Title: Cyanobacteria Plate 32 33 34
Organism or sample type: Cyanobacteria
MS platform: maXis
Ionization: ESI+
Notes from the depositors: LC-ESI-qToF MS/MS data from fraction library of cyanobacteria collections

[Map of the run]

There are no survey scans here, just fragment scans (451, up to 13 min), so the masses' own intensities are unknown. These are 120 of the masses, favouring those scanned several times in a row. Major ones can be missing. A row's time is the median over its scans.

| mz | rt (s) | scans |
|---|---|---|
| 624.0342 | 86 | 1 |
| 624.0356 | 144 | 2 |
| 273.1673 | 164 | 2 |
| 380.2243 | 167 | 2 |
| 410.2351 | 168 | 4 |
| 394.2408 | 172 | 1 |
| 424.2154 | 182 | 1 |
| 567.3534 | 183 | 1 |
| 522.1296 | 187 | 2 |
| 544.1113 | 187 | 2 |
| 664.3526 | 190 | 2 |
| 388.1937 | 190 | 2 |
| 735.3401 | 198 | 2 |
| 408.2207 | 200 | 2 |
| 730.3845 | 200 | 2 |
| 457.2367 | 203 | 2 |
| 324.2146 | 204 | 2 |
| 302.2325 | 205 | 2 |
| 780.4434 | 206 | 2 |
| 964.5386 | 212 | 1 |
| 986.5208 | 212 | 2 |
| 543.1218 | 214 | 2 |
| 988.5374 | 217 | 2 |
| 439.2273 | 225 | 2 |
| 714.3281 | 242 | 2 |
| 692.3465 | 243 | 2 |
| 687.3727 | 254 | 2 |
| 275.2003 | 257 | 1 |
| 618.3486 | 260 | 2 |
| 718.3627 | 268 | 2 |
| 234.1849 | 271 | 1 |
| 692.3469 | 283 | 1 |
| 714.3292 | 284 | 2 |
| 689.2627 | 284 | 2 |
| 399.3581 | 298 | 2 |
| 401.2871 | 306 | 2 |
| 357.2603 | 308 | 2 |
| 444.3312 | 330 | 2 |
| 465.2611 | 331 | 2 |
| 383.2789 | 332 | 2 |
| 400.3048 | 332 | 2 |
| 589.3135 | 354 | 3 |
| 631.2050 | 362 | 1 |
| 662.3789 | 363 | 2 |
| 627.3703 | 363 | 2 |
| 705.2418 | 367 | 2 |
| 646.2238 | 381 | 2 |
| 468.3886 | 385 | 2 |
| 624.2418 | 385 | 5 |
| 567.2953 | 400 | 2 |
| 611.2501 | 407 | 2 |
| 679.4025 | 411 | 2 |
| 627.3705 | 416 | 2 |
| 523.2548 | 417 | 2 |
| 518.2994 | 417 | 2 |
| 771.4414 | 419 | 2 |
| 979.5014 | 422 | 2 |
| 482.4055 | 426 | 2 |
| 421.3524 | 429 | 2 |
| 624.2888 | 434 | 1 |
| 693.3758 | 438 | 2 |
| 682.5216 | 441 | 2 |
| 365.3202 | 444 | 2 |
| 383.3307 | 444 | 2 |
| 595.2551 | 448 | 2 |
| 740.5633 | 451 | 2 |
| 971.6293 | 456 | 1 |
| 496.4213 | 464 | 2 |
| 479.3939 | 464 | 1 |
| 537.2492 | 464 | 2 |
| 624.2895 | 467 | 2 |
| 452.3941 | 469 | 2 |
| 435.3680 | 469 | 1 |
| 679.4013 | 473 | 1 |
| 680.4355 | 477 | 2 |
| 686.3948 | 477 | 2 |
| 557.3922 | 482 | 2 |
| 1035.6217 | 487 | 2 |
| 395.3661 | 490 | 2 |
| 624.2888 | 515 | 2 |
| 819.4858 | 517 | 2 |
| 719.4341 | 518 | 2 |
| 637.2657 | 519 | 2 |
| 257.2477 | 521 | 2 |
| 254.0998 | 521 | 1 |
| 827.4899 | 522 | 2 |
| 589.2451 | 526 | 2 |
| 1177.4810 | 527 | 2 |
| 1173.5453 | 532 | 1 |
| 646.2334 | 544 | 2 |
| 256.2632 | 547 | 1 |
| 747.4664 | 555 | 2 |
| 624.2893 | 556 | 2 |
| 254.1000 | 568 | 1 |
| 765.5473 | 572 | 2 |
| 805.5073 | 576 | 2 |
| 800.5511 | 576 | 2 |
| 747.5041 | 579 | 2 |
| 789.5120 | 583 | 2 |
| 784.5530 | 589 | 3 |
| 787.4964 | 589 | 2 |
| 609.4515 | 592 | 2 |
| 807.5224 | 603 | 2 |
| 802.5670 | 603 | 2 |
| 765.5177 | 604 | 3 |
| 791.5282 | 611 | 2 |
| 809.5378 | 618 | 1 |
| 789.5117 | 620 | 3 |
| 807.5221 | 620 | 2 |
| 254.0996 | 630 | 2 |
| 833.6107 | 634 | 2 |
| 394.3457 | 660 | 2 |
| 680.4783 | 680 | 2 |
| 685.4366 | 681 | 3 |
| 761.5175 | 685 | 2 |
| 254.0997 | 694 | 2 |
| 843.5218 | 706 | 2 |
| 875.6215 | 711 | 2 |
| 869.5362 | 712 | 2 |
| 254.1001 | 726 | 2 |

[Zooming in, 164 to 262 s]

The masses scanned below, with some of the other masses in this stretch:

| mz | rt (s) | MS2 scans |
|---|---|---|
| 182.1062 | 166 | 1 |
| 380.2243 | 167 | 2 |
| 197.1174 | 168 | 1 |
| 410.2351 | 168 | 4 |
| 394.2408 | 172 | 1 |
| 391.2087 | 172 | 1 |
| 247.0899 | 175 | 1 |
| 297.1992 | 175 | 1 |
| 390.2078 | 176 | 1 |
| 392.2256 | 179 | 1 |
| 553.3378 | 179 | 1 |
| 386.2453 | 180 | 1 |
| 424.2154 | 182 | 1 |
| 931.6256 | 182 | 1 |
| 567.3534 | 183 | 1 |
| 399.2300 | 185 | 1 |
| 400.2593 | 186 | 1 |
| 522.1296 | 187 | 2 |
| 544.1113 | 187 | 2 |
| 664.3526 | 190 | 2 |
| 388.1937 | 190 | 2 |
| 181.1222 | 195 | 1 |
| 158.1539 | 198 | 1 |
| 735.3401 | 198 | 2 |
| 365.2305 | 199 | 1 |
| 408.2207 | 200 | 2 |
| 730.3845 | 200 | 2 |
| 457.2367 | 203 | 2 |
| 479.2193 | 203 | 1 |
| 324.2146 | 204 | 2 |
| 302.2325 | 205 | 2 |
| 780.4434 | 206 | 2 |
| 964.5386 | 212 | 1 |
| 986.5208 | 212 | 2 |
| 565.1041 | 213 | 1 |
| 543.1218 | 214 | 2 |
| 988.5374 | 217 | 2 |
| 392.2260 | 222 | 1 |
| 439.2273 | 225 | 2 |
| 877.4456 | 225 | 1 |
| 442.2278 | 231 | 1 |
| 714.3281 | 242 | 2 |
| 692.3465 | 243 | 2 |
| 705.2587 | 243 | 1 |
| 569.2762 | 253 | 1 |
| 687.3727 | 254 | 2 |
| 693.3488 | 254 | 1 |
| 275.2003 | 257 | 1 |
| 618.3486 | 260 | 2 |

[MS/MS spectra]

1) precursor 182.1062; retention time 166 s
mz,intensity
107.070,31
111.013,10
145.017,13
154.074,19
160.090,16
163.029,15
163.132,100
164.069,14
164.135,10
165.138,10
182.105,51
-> Precursor loses C2H4 to 154.074.

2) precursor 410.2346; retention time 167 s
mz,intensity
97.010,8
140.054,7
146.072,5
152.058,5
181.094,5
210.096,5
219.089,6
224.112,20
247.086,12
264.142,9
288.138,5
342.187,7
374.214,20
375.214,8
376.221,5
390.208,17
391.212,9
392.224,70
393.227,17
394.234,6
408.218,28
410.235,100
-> Best ion formula, uncertain: C22H36NO4S+.

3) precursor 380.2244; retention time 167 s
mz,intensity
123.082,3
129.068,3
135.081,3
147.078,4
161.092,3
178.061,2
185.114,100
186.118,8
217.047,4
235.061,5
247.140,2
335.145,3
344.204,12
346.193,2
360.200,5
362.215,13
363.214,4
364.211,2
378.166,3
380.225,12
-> Precursor loses H2O to 362.215, 2 H2O to 344.204.

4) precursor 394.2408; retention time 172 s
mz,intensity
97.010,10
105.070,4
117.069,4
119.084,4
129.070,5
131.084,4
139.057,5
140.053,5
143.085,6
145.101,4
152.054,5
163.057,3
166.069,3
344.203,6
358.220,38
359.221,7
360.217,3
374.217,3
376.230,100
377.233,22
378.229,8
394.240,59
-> Best ion formula, uncertain: C22H36NO3S+. This scan alone may not settle the call.

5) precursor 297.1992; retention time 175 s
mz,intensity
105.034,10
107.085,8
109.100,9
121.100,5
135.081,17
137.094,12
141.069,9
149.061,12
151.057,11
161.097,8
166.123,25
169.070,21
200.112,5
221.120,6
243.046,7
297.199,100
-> Low-mass fragments fit 166.123 C10H16NO+, 135.081 C9H11O+, 121.100 C9H13+.

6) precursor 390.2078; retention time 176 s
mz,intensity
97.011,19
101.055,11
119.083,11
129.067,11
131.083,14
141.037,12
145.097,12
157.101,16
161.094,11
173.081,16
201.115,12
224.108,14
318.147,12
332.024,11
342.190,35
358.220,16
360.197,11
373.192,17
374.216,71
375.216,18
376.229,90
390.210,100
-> Best ion formula, uncertain: C22H32NO3S+. This scan alone may not settle the call.

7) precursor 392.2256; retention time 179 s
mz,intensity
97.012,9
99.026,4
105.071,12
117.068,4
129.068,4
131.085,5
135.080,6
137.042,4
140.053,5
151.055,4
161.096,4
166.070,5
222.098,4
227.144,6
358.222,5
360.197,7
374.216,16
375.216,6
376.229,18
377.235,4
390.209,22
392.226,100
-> Best ion formula, uncertain: C22H34NO3S+.

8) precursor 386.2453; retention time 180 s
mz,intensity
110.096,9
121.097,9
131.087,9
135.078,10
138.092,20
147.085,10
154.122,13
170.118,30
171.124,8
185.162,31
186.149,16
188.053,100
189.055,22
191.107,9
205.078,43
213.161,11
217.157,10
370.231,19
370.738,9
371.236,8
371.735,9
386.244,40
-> Low-mass fragments fit 138.092 C8H12NO+, 110.096 C7H12N+.

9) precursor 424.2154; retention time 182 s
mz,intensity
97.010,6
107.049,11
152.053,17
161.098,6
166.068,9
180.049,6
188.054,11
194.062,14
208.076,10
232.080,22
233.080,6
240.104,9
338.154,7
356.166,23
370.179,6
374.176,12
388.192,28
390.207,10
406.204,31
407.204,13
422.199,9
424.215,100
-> Best ion formula, uncertain: C22H34NO5S+.

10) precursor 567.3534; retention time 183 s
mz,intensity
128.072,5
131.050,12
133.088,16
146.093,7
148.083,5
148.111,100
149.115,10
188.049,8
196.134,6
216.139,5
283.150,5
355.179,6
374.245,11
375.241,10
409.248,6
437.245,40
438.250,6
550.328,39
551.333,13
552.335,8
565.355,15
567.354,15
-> Best ion formula, uncertain: C32H47N4O5+.

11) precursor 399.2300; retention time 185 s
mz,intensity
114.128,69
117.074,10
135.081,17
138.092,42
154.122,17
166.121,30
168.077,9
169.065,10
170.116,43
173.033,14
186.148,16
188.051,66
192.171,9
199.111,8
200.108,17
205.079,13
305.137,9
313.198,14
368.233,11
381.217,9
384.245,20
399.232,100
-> Low-mass fragments fit 138.092 C8H12NO+, 135.081 C9H11O+, 114.128 C7H16N+.

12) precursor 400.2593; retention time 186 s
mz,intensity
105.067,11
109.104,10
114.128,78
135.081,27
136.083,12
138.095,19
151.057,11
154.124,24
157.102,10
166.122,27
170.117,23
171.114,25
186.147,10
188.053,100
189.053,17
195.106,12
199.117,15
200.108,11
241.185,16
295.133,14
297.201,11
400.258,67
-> Low-mass fragments fit 157.102 C12H13+, 135.081 C9H11O+, 114.128 C7H16N+.

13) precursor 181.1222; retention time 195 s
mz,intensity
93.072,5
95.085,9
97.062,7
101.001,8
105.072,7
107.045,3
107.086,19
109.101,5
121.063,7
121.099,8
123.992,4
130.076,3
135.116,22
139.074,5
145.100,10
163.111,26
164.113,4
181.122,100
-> Tentatively Dihydroactinidiolide, CC1(C)CCCC2(C)OC(=O)C=C12 (C11H16O2, [M+H]+). This scan alone may not settle the call.
Candidates for C11H16O2 [M+H]+, with the chance of each:
  Dihydroactinidiolide, CC1(C)CCCC2(C)OC(=O)C=C12 69%
  3,6,6-trimethyl-4,5,7,7a-tetrahydro-1-benzofuran-2-one, CC1=C2CCC(C)(C)CC2OC1=O 6%
  3,4-dimethyl-1-oxaspiro[4.5]dec-3-en-2-one, CC1=C(C)C2(CCCCC2)OC1=O 4%
  not listed 21%

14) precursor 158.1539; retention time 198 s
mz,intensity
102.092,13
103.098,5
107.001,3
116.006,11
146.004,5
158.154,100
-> Best ion formula, uncertain: C9H20NO+. This scan alone may not settle the call.

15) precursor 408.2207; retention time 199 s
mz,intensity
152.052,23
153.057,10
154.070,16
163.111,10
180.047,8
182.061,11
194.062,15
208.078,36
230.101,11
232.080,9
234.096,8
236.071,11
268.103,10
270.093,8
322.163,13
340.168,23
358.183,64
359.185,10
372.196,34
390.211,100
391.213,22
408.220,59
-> Composition C22H34NO4S+; not identified further.

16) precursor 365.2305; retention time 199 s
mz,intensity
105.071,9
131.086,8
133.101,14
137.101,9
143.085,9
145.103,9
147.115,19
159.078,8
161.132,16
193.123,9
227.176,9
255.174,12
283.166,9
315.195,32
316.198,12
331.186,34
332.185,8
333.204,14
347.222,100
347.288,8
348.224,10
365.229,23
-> Likely formula C21H32O5 ([M+H]+, ion C21H33O5+).

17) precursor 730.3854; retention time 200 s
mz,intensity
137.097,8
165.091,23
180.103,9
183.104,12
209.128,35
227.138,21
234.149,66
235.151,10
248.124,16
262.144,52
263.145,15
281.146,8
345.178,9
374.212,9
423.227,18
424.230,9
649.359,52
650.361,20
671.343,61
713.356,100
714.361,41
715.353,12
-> Likely formula C37H52N4O8S ([M+NH4]+, ion C37H56N5O8S+).

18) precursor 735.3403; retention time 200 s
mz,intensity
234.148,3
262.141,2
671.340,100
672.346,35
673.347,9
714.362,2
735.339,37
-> Comes out with scan 17, and together they fit one molecule, C37H52N4O8S, as [M+NH4]+ there and [M+Na]+ here. The ion is then C37H52N4NaO8S+.

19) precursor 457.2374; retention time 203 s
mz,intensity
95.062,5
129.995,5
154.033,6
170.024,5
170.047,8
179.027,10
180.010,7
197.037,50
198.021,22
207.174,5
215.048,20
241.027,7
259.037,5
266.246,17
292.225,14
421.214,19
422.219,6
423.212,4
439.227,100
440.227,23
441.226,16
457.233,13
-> Tentative formulas, best first: C22H37N2O6S+, score 0.25. Precursor loses H2O to 439.227, 2 H2O to 421.214.

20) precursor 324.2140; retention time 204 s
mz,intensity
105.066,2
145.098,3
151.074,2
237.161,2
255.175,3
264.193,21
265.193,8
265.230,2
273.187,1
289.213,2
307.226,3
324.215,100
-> Likely formula C16H31NO4 ([M+Na]+, ion C16H31NNaO4+). This ion alone may not settle the call.

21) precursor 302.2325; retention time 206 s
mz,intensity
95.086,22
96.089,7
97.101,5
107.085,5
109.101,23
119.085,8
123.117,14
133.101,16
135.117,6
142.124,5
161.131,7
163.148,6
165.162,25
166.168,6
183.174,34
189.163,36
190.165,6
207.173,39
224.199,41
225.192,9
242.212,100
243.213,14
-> Comes out with scan 20, and together they fit one molecule, C16H31NO4, as [M+Na]+ there and [M+H]+ here. So this ion is probably C16H32NO4+.

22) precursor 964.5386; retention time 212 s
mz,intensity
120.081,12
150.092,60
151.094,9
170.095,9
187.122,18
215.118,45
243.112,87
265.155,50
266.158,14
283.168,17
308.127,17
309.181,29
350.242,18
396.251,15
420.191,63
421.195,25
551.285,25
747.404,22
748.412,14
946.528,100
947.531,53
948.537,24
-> Precursor loses H2O to 946.528. Low-mass fragments fit 150.092 C9H12NO+, 120.081 C8H10N+.

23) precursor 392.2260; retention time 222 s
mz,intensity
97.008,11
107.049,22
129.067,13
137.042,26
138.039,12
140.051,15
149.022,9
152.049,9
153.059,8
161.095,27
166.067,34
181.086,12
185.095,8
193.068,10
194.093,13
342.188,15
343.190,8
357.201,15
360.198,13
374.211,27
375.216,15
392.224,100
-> Best ion formula, uncertain: C22H34NO3S+.

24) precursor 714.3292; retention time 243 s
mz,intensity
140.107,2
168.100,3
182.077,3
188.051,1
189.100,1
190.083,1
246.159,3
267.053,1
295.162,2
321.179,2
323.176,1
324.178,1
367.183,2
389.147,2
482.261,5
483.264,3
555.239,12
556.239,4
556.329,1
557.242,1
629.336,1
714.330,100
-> Likely formula C37H49N5O6S ([M+Na]+, ion C37H49N5NaO6S+).

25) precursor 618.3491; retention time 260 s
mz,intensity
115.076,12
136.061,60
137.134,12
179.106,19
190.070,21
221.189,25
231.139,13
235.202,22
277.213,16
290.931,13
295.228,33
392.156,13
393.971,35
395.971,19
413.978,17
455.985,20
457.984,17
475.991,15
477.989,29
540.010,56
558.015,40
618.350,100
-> Best ion formula, uncertain: C26H48N7O10+. This spectrum alone may not be enough to confirm it.

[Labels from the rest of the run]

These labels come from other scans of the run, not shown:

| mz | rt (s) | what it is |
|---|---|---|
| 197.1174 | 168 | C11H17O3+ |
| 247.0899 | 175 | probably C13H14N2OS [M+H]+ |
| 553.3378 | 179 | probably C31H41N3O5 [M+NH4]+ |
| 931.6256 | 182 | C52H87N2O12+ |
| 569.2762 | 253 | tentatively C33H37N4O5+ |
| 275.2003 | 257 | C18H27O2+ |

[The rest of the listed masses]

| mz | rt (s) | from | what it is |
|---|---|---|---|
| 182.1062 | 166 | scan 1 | not assigned |
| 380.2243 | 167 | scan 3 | not assigned |
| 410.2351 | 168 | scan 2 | tentatively C22H36NO4S+ |
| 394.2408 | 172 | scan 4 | tentatively C22H36NO3S+ |
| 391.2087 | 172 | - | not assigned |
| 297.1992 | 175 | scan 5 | not assigned |
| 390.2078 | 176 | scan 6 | tentatively C22H32NO3S+ |
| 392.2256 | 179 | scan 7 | tentatively C22H34NO3S+ |
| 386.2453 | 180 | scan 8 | not assigned |
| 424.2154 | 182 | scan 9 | tentatively C22H34NO5S+ |
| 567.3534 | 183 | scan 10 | tentatively C32H47N4O5+ |
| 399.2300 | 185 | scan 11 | not assigned |
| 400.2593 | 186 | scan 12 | not assigned |
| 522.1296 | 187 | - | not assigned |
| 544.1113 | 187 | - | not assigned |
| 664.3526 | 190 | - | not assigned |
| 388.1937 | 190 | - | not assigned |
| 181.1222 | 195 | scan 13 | tentatively Dihydroactinidiolide, C11H16O2 [M+H]+ |
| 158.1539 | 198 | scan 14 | tentatively C9H20NO+ |
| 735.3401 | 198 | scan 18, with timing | probably [M+Na]+ of the molecule that gives 730.3845 (C37H52N4O8S) |
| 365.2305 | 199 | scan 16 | probably C21H32O5 [M+H]+ |
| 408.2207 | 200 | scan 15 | C22H34NO4S+ |
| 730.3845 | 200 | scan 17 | probably C37H52N4O8S [M+NH4]+ |
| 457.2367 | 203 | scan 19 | not assigned |
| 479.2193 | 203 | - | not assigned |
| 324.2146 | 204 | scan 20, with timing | probably [M+Na]+ of the molecule that gives 302.2325 (C16H31NO4) |
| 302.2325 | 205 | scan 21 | probably C16H31NO4 [M+H]+ |
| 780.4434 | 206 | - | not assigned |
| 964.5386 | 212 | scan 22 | not assigned |
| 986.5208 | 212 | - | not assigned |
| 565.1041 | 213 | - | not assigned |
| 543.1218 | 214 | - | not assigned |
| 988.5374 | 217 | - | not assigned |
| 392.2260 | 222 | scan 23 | tentatively C22H34NO3S+ |
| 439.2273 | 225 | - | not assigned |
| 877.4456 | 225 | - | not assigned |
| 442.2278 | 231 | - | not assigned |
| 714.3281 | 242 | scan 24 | probably C37H49N5O6S [M+Na]+ |
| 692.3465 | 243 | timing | probably [M+H]+ of the molecule that gives 714.3281 (C37H49N5O6S) |
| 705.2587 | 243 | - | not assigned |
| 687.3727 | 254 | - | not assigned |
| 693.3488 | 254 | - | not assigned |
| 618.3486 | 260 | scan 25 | tentatively C26H48N7O10+ |

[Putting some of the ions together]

- At 200 s, 2 masses probably come from one molecule, C37H52N4O8S: 730.3845 [M+NH4]+ and 735.3401 [M+Na]+.
- At 205 s, 2 masses probably come from one molecule, C16H31NO4: 302.2325 [M+H]+ and 324.2146 [M+Na]+.
- At 242 s, 2 masses probably come from one molecule, C37H49N5O6S: 714.3281 [M+Na]+ and 692.3465 [M+H]+.